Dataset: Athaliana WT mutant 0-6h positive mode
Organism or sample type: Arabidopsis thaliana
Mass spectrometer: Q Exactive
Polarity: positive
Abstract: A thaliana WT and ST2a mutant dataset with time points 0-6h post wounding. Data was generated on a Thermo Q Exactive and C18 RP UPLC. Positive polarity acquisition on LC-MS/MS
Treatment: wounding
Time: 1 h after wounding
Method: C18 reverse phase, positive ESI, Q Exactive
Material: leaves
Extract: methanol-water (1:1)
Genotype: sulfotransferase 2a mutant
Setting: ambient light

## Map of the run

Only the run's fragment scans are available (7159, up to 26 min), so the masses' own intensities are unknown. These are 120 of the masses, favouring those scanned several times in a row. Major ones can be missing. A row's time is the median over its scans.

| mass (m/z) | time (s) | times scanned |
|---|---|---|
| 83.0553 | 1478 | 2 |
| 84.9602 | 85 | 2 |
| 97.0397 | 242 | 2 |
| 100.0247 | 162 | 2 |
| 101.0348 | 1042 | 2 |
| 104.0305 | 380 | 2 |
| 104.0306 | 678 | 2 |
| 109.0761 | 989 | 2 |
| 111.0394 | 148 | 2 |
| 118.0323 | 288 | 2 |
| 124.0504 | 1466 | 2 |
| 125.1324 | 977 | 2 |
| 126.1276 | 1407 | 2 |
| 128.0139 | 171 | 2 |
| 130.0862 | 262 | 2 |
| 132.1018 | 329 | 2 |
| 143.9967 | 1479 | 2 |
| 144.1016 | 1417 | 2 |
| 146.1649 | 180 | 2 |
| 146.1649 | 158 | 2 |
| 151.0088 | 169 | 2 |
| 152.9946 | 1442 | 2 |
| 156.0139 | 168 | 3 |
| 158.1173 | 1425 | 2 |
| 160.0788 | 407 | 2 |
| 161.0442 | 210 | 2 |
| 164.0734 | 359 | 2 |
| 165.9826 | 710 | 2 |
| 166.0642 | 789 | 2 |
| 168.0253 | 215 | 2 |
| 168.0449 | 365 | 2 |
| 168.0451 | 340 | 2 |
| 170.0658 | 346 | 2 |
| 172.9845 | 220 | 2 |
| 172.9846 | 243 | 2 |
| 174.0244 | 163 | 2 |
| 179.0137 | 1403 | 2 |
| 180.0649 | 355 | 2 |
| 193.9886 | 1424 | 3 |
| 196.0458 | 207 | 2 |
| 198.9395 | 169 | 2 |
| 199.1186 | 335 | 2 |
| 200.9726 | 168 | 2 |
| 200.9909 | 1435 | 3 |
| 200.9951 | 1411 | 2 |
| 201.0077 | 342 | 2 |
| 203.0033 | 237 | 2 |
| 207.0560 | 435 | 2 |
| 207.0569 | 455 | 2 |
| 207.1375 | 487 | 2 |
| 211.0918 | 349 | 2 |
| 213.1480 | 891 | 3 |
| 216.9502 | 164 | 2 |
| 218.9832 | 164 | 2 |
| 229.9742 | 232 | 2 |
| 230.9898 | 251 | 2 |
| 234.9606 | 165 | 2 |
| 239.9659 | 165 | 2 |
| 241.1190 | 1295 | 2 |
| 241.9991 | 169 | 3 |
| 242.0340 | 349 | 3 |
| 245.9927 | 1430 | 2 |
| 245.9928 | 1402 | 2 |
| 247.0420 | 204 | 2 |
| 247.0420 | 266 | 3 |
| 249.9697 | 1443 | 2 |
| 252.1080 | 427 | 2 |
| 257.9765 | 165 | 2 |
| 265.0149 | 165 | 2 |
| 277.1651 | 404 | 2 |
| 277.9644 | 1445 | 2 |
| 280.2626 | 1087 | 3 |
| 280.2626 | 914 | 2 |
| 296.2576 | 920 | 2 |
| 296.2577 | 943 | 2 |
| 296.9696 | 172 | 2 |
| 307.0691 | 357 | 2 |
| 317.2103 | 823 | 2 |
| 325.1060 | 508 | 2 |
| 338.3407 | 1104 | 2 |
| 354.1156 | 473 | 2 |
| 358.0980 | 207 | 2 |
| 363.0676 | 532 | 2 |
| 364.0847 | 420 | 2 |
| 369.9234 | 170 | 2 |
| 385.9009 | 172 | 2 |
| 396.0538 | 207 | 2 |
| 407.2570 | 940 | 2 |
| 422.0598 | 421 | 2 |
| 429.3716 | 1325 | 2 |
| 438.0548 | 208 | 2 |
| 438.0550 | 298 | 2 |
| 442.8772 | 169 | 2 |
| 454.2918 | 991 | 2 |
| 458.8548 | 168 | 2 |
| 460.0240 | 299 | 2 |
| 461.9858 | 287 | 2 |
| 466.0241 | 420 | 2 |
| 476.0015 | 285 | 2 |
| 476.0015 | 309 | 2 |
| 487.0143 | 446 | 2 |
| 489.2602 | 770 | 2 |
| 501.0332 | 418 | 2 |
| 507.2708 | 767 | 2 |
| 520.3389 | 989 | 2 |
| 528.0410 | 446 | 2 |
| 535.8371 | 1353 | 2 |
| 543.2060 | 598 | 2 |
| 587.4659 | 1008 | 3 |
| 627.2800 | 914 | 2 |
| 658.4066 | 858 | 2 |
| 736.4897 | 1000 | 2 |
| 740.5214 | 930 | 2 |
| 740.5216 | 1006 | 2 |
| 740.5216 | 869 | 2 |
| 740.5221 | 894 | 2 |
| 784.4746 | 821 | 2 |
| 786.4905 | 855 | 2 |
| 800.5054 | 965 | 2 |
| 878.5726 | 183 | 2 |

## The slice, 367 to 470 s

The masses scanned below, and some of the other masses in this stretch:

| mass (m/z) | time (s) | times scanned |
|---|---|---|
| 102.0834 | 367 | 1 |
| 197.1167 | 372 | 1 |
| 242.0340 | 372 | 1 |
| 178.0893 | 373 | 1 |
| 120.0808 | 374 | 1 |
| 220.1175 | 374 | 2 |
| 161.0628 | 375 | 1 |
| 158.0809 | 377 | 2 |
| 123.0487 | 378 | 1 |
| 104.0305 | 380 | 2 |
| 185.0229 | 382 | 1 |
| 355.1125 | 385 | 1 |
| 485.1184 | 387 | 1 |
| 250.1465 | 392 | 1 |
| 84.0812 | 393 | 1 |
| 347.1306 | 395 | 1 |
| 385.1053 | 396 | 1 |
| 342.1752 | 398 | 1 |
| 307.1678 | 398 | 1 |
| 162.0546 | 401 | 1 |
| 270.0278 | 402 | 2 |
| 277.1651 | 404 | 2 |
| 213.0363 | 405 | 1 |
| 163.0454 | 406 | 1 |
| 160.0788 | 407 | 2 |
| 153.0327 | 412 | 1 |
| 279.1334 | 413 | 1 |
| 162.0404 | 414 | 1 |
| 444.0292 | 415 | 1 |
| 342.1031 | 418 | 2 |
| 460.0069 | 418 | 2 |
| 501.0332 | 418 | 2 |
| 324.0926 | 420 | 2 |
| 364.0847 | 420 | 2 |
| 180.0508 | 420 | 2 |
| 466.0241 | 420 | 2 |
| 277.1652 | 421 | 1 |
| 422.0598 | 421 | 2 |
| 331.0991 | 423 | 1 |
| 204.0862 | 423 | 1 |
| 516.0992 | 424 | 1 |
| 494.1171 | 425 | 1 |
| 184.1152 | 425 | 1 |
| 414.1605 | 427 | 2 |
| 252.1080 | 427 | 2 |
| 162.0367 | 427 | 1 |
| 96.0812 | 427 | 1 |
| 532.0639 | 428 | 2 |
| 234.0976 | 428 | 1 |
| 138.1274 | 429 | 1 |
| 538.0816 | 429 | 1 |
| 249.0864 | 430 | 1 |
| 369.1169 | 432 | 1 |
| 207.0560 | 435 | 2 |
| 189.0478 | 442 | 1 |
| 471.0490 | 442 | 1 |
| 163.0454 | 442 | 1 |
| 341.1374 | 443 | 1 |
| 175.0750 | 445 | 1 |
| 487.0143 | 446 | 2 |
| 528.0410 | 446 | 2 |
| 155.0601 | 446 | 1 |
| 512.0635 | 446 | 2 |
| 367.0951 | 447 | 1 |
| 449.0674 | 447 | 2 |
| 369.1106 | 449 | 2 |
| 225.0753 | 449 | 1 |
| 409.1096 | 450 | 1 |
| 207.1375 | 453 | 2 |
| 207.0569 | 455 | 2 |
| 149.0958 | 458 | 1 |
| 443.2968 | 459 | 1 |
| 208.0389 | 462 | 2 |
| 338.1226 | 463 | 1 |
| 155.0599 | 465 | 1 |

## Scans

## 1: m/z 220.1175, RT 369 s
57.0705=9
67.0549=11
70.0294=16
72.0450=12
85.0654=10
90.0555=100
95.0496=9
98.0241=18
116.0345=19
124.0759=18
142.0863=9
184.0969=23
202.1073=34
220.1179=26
C9H18NO5+; most likely C9H17NO5 as [M+H]+. No structure assigned.
Chance of each structure for C9H17NO5 [M+H]+: 0.43 pantothenic acid, CC(C)(CO)C(O)C(=O)NCCC(=O)O | 0.57 something else
Peak formulas, by exact mass: 57.0705 C4H9+ | 67.0549 C5H7+ | 70.0294 C3H4NO+ | 72.0450 C3H6NO+ | 85.0654 C5H9O+ | 90.0555 C3H8NO2+ | 95.0496 C6H7O+ | 98.0241 C4H4NO2+ | 116.0345 C4H6NO3+ | 124.0759 C7H10NO+ | 142.0863 C7H12NO2+ loss of C2H6O3 | 184.0969 C9H14NO3+ loss of 2 H2O | 202.1073 C9H16NO4+ loss of H2O | 220.1179 precursor

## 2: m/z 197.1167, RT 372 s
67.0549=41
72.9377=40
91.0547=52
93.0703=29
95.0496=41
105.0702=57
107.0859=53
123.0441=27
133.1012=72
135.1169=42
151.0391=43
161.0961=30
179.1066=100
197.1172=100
The ion is C11H17O3+.
Peak formulas, by exact mass: 67.0549 C5H7+ | 91.0547 C7H7+ | 93.0703 C7H9+ | 95.0496 C6H7O+ | 105.0702 C8H9+ loss of C3H8O3 | 107.0859 C8H11+ loss of C3H6O3 | 123.0441 C7H7O2+ loss of C4H10O | 133.1012 C10H13+ loss of CH2O2 + H2O | 135.1169 C10H15+ loss of CH2O3 | 161.0961 C11H13O+ loss of 2 H2O | 179.1066 C11H15O2+ loss of H2O | 197.1172 precursor

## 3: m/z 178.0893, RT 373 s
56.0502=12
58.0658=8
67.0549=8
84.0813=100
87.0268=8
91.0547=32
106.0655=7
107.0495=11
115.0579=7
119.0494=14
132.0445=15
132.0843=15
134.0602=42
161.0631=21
C7H16NO2S+; most likely C7H15NO2S as [M+H]+. No structure assigned. Class: Carboxylic acids and derivatives.
Chance of each structure for C7H15NO2S [M+H]+: 0.20 Dihomomethionine, CSCCCCC(N)C(=O)O | 0.80 something else
Peak formulas, by exact mass: 56.0502 C3H6N+ | 58.0658 C3H8N+ | 67.0549 C5H7+ | 84.0813 C5H10N+ loss of C2H6O2S | 87.0268 C4H7S+ loss of C3H9NO2 | 91.0547 C7H7+ | 106.0655 C7H8N+ | 115.0579 C6H11S+ loss of CH5NO2 | 132.0843 C6H14NS+ loss of CH2O2 | 161.0631 C7H13O2S+ loss of NH3

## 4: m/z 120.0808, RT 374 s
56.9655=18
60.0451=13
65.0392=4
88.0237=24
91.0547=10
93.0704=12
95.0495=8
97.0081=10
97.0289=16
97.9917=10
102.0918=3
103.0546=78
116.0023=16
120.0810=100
The ion is C8H10N+. A better scan would help confirm this.

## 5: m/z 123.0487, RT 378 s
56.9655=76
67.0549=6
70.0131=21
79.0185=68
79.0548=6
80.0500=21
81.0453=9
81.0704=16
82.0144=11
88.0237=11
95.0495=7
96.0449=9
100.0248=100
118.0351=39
Unassigned.

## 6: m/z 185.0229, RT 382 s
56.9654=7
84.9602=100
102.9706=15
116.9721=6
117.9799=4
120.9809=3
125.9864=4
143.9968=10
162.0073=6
Reads as calcium adduct ion (CaC5H9N2O3+).

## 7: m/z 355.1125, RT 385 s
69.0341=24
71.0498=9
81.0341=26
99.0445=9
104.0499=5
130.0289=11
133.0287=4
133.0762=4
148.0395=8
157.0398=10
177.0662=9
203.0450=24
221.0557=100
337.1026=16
Tentative composition C15H19N2O8+.
Peak formulas, by exact mass: 69.0341 C4H5O+ | 71.0498 C4H7O+ | 81.0341 C5H5O+ | 99.0445 C5H7O2+ | 104.0499 C7H6N+ | 133.0762 C8H9N2+ | 148.0395 C8H6NO2+ | 157.0398 C9H5N2O+ | 177.0662 C9H9N2O2+ | 203.0450 C10H7N2O3+ | 221.0557 C10H9N2O4+ | 337.1026 C15H17N2O7+ loss of H2O

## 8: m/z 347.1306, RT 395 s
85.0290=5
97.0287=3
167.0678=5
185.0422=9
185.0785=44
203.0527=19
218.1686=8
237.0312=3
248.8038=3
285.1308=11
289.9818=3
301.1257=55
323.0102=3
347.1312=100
C13H24NaO9+; most likely C13H24O9 as [M+Na]+. No structure assigned.
Chance of each structure for C13H24O9 [M+Na]+: 0.11 O=C(O)C(O)CCCCCOC1OC(CO)C(O)C(O)C1O (in silico) | 0.89 something else
Peak formulas, by exact mass: 85.0290 C4H5O2+ | 97.0287 C5H5O2+ | 167.0678 C7H12NaO3+ | 185.0422 C6H10NaO5+ | 185.0785 C7H14NaO4+ | 203.0527 C6H12NaO6+ | 285.1308 C12H22NaO6+ loss of CH2O3 | 301.1257 C12H22NaO7+ loss of CH2O2 | 347.1312 precursor

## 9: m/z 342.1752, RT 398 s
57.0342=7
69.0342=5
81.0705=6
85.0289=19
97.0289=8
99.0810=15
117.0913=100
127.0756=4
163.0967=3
Comes out with scan 8, and together they fit one molecule, C13H24O9, as [M+Na]+ there and [M+NH4]+ here. That would make the ion C13H28NO9+.
Peak formulas, by exact mass: 57.0342 C3H5O+ | 69.0342 C4H5O+ | 81.0705 C6H9+ | 85.0289 C4H5O2+ | 97.0289 C5H5O2+ | 99.0810 C6H11O+ | 117.0913 C6H13O2+ | 127.0756 C7H11O2+

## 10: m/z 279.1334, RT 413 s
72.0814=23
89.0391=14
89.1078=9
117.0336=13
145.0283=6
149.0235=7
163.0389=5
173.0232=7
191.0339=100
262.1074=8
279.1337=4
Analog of Caffeoyl putrescin (NCCCCNC(=O)C=Cc1ccc(O)c(O)c1); mass difference +27.9949, +CO. So [M+H]+ of C14H18N2O4. The link is tentative.
Peak formulas, by exact mass: 72.0814 C4H10N+ | 89.0391 C7H5+ | 89.1078 C4H13N2+ | 117.0336 C8H5O+ | 145.0283 C9H5O2+ | 163.0389 C9H7O3+ | 191.0339 C10H7O4+ loss of C4H12N2 | 262.1074 C14H16NO4+ loss of NH3 | 279.1337 precursor

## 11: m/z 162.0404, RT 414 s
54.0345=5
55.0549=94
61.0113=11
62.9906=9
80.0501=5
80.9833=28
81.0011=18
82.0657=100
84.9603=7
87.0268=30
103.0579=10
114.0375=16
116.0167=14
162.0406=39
C6H12NS2+; most likely C6H11NS2 as [M+H]+. No structure assigned. Class: Organic disulfides.
Chance of each structure for C6H11NS2 [M+H]+: 0.17 5-(methyldisulfanyl)pentanenitrile, CSSCCCCC#N | 0.03 4-(Methylthio)butyl thiocyanate, CSCCCCSC#N | 0.80 something else
Peak formulas, by exact mass: 54.0345 C3H4N+ | 55.0549 C4H7+ | 61.0113 C2H5S+ | 80.0501 C5H6N+ | 80.9833 CH5S2+ loss of C5H7N | 82.0657 C5H8N+ loss of CH4S2 | 87.0268 C4H7S+ loss of C2H5NS | 103.0579 C5H11S+ loss of CHNS | 114.0375 C5H8NS+ loss of CH4S | 162.0406 precursor

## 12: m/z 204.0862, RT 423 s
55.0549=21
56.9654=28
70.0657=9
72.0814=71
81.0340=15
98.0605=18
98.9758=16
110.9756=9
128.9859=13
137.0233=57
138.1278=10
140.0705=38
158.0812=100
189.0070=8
C8H14NO5+; most likely C8H13NO5 as [M+H]+. No structure assigned.
Chance of each structure for C8H13NO5 [M+H]+: 0.21 2-[(2-carboxyacetyl)amino]-3-methylbutanoic acid, CC(C)C(NC(=O)CC(=O)O)C(=O)O | 0.79 something else
Peak formulas, by exact mass: 55.0549 C4H7+ | 70.0657 C4H8N+ | 72.0814 C4H10N+ | 81.0340 C5H5O+ | 98.0605 C5H8NO+ | 137.0233 C7H5O3+ | 140.0705 C7H10NO2+ loss of CH2O2 + H2O | 158.0812 C7H12NO3+ loss of CH2O2

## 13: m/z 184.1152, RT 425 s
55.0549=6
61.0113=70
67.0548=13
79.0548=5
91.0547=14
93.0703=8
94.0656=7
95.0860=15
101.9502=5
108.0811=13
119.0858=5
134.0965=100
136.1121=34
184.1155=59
The ion is C10H18NS+.
Peak formulas, by exact mass: 55.0549 C4H7+ | 61.0113 C2H5S+ | 67.0548 C5H7+ | 79.0548 C6H7+ | 91.0547 C7H7+ | 93.0703 C7H9+ loss of C3H9NS | 94.0656 C6H8N+ loss of C4H10S | 95.0860 C7H11+ loss of C3H7NS | 108.0811 C7H10N+ loss of C3H8S | 119.0858 C9H11+ | 134.0965 C9H12N+ | 136.1121 C9H14N+ loss of CH4S | 184.1155 precursor

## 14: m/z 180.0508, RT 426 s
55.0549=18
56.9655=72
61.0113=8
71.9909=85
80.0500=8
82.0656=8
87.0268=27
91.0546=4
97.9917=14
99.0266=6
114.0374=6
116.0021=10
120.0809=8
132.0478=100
C6H14NOS2+; most likely C6H13NOS2 as [M+H]+. No structure assigned.
Chance of each structure for C6H13NOS2 [M+H]+: 0.08 N-hydroxy-5-methylsulfanylpentanethioamide, CSCCCCC(=S)NO | 0.04 CSSCCCCC=NO (in silico) | 0.88 something else
Peak formulas, by exact mass: 55.0549 C4H7+ | 61.0113 C2H5S+ | 71.9909 C2H2NS+ | 80.0500 C5H6N+ | 82.0656 C5H8N+ | 87.0268 C4H7S+ loss of C2H7NOS | 99.0266 C5H7S+ | 114.0374 C5H8NS+ | 132.0478 C5H10NOS+ loss of CH4S

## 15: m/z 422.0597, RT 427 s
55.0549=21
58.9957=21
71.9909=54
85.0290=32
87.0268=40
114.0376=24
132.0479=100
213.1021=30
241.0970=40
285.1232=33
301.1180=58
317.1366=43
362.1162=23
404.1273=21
[M+H]+ of C12H23NO9S3; probably 4-Methylthiobutyl glucosinolate, CSCCCCC(=NOS(=O)(=O)O)SC1OC(CO)C(O)C(O)C1O or a near isomer. Class: Organooxygen compounds.
Chance of each structure for C12H23NO9S3 [M+H]+: 0.30 4-Methylthiobutyl glucosinolate, CSCCCCC(=NOS(=O)(=O)O)SC1OC(CO)C(O)C(O)C1O | 0.70 something else
Peak formulas, by exact mass: 55.0549 C4H7+ | 58.9957 C2H3S+ | 71.9909 C2H2NS+ | 85.0290 C4H5O2+ | 87.0268 C4H7S+ | 114.0376 C5H8NS+ | 132.0479 C5H10NOS+

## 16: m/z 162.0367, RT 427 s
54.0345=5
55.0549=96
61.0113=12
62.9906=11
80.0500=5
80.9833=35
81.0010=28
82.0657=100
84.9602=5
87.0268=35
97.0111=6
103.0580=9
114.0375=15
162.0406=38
Precursor ion composition C9H8NS+; no structure assigned.
Peak formulas, by exact mass: 54.0345 C3H4N+ | 80.0500 C5H6N+ loss of C4H2S | 97.0111 C5H5S+ loss of C4H3N

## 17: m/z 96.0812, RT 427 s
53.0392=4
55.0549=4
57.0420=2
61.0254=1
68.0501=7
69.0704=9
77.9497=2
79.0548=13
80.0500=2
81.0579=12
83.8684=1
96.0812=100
The ion is C6H10N+.
Peak formulas, by exact mass: 53.0392 C4H5+ loss of C2H5N | 55.0549 C4H7+ loss of C2H3N | 68.0501 C4H6N+ loss of C2H4 | 69.0704 C5H9+ loss of HCN | 79.0548 C6H7+ loss of NH3 | 80.0500 C5H6N+ loss of CH4 | 96.0812 precursor

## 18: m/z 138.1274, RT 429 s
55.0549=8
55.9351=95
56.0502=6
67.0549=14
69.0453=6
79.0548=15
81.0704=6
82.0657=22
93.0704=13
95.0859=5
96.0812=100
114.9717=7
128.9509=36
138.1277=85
The ion is C9H16N+. Possibly formed in the source.
Peak formulas, by exact mass: 55.0549 C4H7+ loss of C5H9N | 56.0502 C3H6N+ loss of C6H10 | 67.0549 C5H7+ loss of C4H9N | 79.0548 C6H7+ loss of C3H9N | 81.0704 C6H9+ loss of C3H7N | 82.0657 C5H8N+ loss of C4H8 | 93.0704 C7H9+ loss of C2H7N | 95.0859 C7H11+ loss of C2H5N | 96.0812 C6H10N+ loss of C3H6 | 138.1277 precursor

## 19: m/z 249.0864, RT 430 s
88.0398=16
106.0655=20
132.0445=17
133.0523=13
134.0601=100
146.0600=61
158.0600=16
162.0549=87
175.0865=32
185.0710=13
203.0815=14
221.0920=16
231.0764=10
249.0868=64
C12H13N2O4+; most likely C12H12N2O4 as [M+H]+. No structure assigned.
Peak formulas, by exact mass: 88.0398 C3H6NO2+ | 106.0655 C7H8N+ | 132.0445 C8H6NO+ | 133.0523 C8H7NO+• | 134.0601 C8H8NO+ | 146.0600 C9H8NO+ | 158.0600 C10H8NO+ loss of C2H5NO3 | 162.0549 C9H8NO2+ loss of C3H5NO2 | 175.0865 C10H11N2O+ loss of C2H2O3 | 185.0710 C11H9N2O+ loss of CH2O2 + H2O | 203.0815 C11H11N2O2+ loss of CH2O2 | 221.0920 C11H13N2O3+ loss of CO | 231.0764 C12H11N2O3+ loss of H2O | 249.0868 precursor

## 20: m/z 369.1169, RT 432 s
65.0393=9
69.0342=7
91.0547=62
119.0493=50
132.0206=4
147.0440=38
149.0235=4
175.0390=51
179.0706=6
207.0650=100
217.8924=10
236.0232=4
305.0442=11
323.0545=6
The ion is C17H21O9+.
Chance of each structure for C17H22O10 [M+H-H2O]+: 0.06 COc1cc(C=CC(=O)OC2C(O)C(O)OC(CO)C2O)cc(OC)c1O | 0.05 Sinapoylhexoside, COc1cc(C=CC(=O)OC2OC(CO)C(O)C(O)C2O)cc(OC)c1O | 0.04 COc1cc(C=CC(=O)OCC2OC(O)C(O)C(O)C2O)cc(OC)c1O | 0.85 something else
Peak formulas, by exact mass: 65.0393 C5H5+ | 69.0342 C4H5O+ | 91.0547 C7H7+ | 119.0493 C8H7O+ | 147.0440 C9H7O2+ | 175.0390 C10H7O3+ | 179.0706 C10H11O3+ | 207.0650 C11H11O4+

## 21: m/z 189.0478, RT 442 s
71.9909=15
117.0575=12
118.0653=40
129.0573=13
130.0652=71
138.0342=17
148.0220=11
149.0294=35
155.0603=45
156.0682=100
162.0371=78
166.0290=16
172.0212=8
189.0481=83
C10H9N2S+; most likely C10H8N2S as [M+H]+. No structure assigned.
Peak formulas, by exact mass: 71.9909 C2H2NS+ | 117.0575 C8H7N+• | 118.0653 C8H8N+ loss of C2HNS | 129.0573 C9H7N+• | 130.0652 C9H8N+ loss of CHNS | 148.0220 C8H6NS+ loss of C2H3N | 149.0294 C8H7NS+• | 155.0603 C10H7N2+ loss of H2S | 156.0682 C10H8N2+• | 162.0371 C9H8NS+ loss of HCN | 172.0212 C10H6NS+ loss of NH3 | 189.0481 precursor

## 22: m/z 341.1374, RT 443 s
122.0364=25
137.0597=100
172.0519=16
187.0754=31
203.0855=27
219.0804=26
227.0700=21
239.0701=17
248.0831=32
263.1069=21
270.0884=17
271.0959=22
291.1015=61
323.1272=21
The ion is C20H21O5+.
Peak formulas, by exact mass: 122.0364 C7H6O2+• | 137.0597 C8H9O2+ | 172.0519 C11H8O2+• | 187.0754 C12H11O2+ | 203.0855 C16H11+ | 219.0804 C16H11O+ | 227.0700 C14H11O3+ | 239.0701 C15H11O3+ | 248.0831 C17H12O2+• | 263.1069 C18H15O2+ loss of C2H6O3 | 270.0884 C16H14O4+• | 291.1015 C19H15O3+

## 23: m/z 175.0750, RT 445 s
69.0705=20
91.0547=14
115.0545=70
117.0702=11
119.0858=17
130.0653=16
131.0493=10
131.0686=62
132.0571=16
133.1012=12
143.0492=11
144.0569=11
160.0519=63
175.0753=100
The ion is C11H11O2+.
Peak formulas, by exact mass: 91.0547 C7H7+ loss of C4H4O2 | 115.0545 C9H7+ loss of C2H4O2 | 117.0702 C9H9+ loss of C2H2O2 | 119.0858 C9H11+ loss of C2O2 | 131.0493 C9H7O+ loss of C2H4O | 132.0571 C9H8O+• | 143.0492 C10H7O+ loss of CH4O | 144.0569 C10H8O+• | 160.0519 C10H8O2+• | 175.0753 precursor

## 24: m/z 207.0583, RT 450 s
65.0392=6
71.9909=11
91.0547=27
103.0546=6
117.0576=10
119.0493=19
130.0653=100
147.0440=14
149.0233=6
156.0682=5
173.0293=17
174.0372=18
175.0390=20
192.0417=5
The ion is C10H11N2OS+. Class: Indoles and derivatives.
Peak formulas, by exact mass: 65.0392 C5H5+ | 71.9909 C2H2NS+ | 91.0547 C7H7+ | 103.0546 C8H7+ | 119.0493 C8H7O+ loss of C2H4N2S | 130.0653 C9H8N+ loss of CH3NOS | 173.0293 C10H7NS+•

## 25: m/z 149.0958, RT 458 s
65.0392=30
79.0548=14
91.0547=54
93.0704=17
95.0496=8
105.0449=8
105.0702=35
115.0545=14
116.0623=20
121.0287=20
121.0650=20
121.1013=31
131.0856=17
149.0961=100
The ion is C10H13O+.
Peak formulas, by exact mass: 65.0392 C5H5+ loss of C5H8O | 79.0548 C6H7+ loss of C4H6O | 91.0547 C7H7+ loss of C3H6O | 93.0704 C7H9+ loss of C3H4O | 95.0496 C6H7O+ loss of C4H6 | 105.0702 C8H9+ loss of C2H4O | 115.0545 C9H7+ | 116.0623 C9H8+• | 121.0650 C8H9O+ loss of C2H4 | 121.1013 C9H13+ loss of CO | 131.0856 C10H11+ loss of H2O | 149.0961 precursor

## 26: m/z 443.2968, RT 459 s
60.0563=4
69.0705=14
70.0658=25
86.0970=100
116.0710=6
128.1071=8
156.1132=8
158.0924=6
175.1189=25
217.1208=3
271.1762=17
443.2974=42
C20H39N6O5+; most likely C20H38N6O5 as [M+H]+. No structure assigned.
Peak formulas, by exact mass: 69.0705 C5H9+ | 70.0658 C4H8N+ | 86.0970 C5H12N+ | 116.0710 C5H10NO2+ | 128.1071 C7H14NO+ | 156.1132 C7H14N3O+ | 158.0924 C6H12N3O2+ | 175.1189 C6H15N4O2+ | 271.1762 C12H23N4O3+ | 443.2974 precursor

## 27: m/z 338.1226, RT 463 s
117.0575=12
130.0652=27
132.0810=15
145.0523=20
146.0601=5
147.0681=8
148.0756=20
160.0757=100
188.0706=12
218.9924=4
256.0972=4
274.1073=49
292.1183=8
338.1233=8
C16H20NO7+; most likely C16H19NO7 as [M+H]+. No structure assigned.
Chance of each structure for C16H19NO7 [M+H]+: 0.30 COc1cccc2[nH]cc(CC3(O)C(=O)OC(C(O)CO)C3O)c12 | 0.03 COc1cccc2c1c(CC(=O)O)cn2C1OC(CO)C(O)C1O (in silico) | 0.67 something else
Peak formulas, by exact mass: 117.0575 C8H7N+• | 130.0652 C9H8N+ | 132.0810 C9H10N+ | 145.0523 C9H7NO+• | 146.0601 C9H8NO+ | 148.0756 C9H10NO+ | 160.0757 C10H10NO+ | 188.0706 C11H10NO2+ | 256.0972 C15H14NO3+ | 274.1073 C15H16NO4+ loss of CH2O2 + H2O | 292.1183 C15H18NO5+ loss of CH2O2 | 338.1233 precursor

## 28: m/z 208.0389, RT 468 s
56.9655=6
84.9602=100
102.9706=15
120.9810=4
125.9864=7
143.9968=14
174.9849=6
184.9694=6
Likely inorganic or metal-containing ion.

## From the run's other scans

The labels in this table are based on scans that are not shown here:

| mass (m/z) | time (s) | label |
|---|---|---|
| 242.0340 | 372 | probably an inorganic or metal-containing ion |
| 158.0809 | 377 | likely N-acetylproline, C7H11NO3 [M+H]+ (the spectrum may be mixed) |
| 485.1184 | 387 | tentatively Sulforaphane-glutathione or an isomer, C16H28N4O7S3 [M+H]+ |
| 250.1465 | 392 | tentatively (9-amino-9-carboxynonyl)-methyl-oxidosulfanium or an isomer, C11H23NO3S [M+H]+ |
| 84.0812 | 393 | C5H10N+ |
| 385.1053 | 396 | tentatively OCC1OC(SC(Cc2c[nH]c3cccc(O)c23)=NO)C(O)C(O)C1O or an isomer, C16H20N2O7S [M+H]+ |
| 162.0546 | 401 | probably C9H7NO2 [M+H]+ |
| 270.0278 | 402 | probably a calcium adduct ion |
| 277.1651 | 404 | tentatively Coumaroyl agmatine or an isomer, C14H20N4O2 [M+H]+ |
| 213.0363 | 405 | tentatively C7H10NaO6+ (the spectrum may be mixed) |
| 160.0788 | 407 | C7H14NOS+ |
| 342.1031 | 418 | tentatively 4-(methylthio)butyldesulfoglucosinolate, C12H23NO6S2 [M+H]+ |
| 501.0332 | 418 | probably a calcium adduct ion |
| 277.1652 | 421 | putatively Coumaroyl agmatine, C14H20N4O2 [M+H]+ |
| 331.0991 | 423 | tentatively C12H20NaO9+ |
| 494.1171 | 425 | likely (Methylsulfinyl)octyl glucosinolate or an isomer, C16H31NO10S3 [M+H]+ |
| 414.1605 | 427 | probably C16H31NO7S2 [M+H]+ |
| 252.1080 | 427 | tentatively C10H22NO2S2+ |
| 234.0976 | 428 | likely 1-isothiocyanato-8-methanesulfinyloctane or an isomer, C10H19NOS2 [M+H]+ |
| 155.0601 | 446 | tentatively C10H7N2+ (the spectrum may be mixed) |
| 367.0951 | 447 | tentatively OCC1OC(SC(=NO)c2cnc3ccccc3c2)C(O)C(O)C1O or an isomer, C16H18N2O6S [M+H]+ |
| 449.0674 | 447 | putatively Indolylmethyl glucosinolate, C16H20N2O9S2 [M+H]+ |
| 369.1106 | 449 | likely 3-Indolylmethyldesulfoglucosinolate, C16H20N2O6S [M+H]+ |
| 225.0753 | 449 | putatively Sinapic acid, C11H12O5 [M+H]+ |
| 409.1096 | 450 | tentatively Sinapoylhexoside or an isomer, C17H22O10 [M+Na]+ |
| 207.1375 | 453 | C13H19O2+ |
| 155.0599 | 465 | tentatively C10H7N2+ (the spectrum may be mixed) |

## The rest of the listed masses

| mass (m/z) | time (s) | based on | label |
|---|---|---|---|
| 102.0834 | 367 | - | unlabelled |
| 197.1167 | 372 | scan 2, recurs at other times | C11H17O3+ (perhaps background, or a peak's tail) |
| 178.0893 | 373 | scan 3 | probably C7H15NO2S [M+H]+ |
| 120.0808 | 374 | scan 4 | probably C8H10N+ |
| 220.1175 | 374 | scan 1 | probably C9H17NO5 [M+H]+ |
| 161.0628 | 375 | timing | probably [M+H-NH3]+ of the molecule that gives 178.0893 (C7H15NO2S) |
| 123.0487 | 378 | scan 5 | unlabelled |
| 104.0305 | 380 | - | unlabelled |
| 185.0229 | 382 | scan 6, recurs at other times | probably a calcium adduct ion (perhaps background, or a peak's tail) |
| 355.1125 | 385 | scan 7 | tentatively C15H19N2O8+ |
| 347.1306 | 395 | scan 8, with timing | probably [M+Na]+ of the molecule that gives 342.1752 (C13H24O9) |
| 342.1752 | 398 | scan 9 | probably C13H24O9 [M+NH4]+ |
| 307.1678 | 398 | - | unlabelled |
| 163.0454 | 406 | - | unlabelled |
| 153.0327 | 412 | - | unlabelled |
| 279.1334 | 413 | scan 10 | probably C14H18N2O4 [M+H]+ |
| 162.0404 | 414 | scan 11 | probably C6H11NS2 [M+H]+ |
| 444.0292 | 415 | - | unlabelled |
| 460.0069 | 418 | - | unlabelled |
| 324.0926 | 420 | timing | probably [M+H-H2O]+ of the molecule that gives 342.1031 (tentatively 4-(methylthio)butyldesulfoglucosinolate) |
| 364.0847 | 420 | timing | probably [M+Na]+ of the molecule that gives 342.1031 (tentatively 4-(methylthio)butyldesulfoglucosinolate) |
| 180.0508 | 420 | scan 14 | probably C6H13NOS2 [M+H]+ |
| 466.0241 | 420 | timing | probably [M+2Na-H]+ of the molecule that gives 422.0598 (likely 4-Methylthiobutyl glucosinolate or an isomer) |
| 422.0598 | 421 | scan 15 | likely 4-Methylthiobutyl glucosinolate or an isomer, C12H23NO9S3 [M+H]+ |
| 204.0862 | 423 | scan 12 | probably C8H13NO5 [M+H]+ |
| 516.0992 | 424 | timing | probably [M+Na]+ of the molecule that gives 494.1171 (likely (Methylsulfinyl)octyl glucosinolate or an isomer) |
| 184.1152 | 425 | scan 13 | C10H18NS+ |
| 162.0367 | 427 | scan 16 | C9H8NS+ |
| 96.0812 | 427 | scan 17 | C6H10N+ |
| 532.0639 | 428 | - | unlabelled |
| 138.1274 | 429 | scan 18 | C9H16N+ |
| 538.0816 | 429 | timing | probably [M+2Na-H]+ of the molecule that gives 494.1171 (likely (Methylsulfinyl)octyl glucosinolate or an isomer) |
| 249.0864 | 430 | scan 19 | probably C12H12N2O4 [M+H]+ |
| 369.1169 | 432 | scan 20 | C17H21O9+ |
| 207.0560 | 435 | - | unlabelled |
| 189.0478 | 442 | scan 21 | probably C10H8N2S [M+H]+ |
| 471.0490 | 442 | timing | probably [M+Na]+ of the molecule that gives 449.0674 (putatively Indolylmethyl glucosinolate) |
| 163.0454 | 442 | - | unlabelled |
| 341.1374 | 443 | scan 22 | C20H21O5+ |
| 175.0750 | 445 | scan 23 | C11H11O2+ |
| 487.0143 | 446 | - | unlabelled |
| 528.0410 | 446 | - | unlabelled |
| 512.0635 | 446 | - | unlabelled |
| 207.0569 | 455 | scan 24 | C10H11N2OS+ |
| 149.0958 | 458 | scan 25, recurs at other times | C10H13O+ (perhaps background, or a peak's tail) |
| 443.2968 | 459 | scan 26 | probably C20H38N6O5 [M+H]+ |
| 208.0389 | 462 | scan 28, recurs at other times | probably an inorganic or metal-containing ion (perhaps background, or a peak's tail) |
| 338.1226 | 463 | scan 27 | probably C16H19NO7 [M+H]+ |

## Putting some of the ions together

- At 373 s, 2 masses probably come from one molecule, C7H15NO2S: 178.0893 [M+H]+ and 161.0628 [M+H-NH3]+.
- At 398 s, 2 masses probably come from one molecule, C13H24O9: 342.1752 [M+NH4]+ and 347.1306 [M+Na]+.
- At 418 s, 3 masses probably come from one molecule, tentatively 4-(methylthio)butyldesulfoglucosinolate (C12H23NO6S2): 342.1031 [M+H]+, 364.0847 [M+Na]+ and 324.0926 [M+H-H2O]+.
- At 421 s, 2 masses probably come from one molecule, likely 4-Methylthiobutyl glucosinolate or an isomer (C12H23NO9S3): 422.0598 [M+H]+ and 466.0241 [M+2Na-H]+.
- At 425 s, 3 masses probably come from one molecule, likely (Methylsulfinyl)octyl glucosinolate or an isomer (C16H31NO10S3): 494.1171 [M+H]+, 516.0992 [M+Na]+ and 538.0816 [M+2Na-H]+.
- At 447 s, 2 masses probably come from one molecule, putatively Indolylmethyl glucosinolate (C16H20N2O9S2): 449.0674 [M+H]+ and 471.0490 [M+Na]+.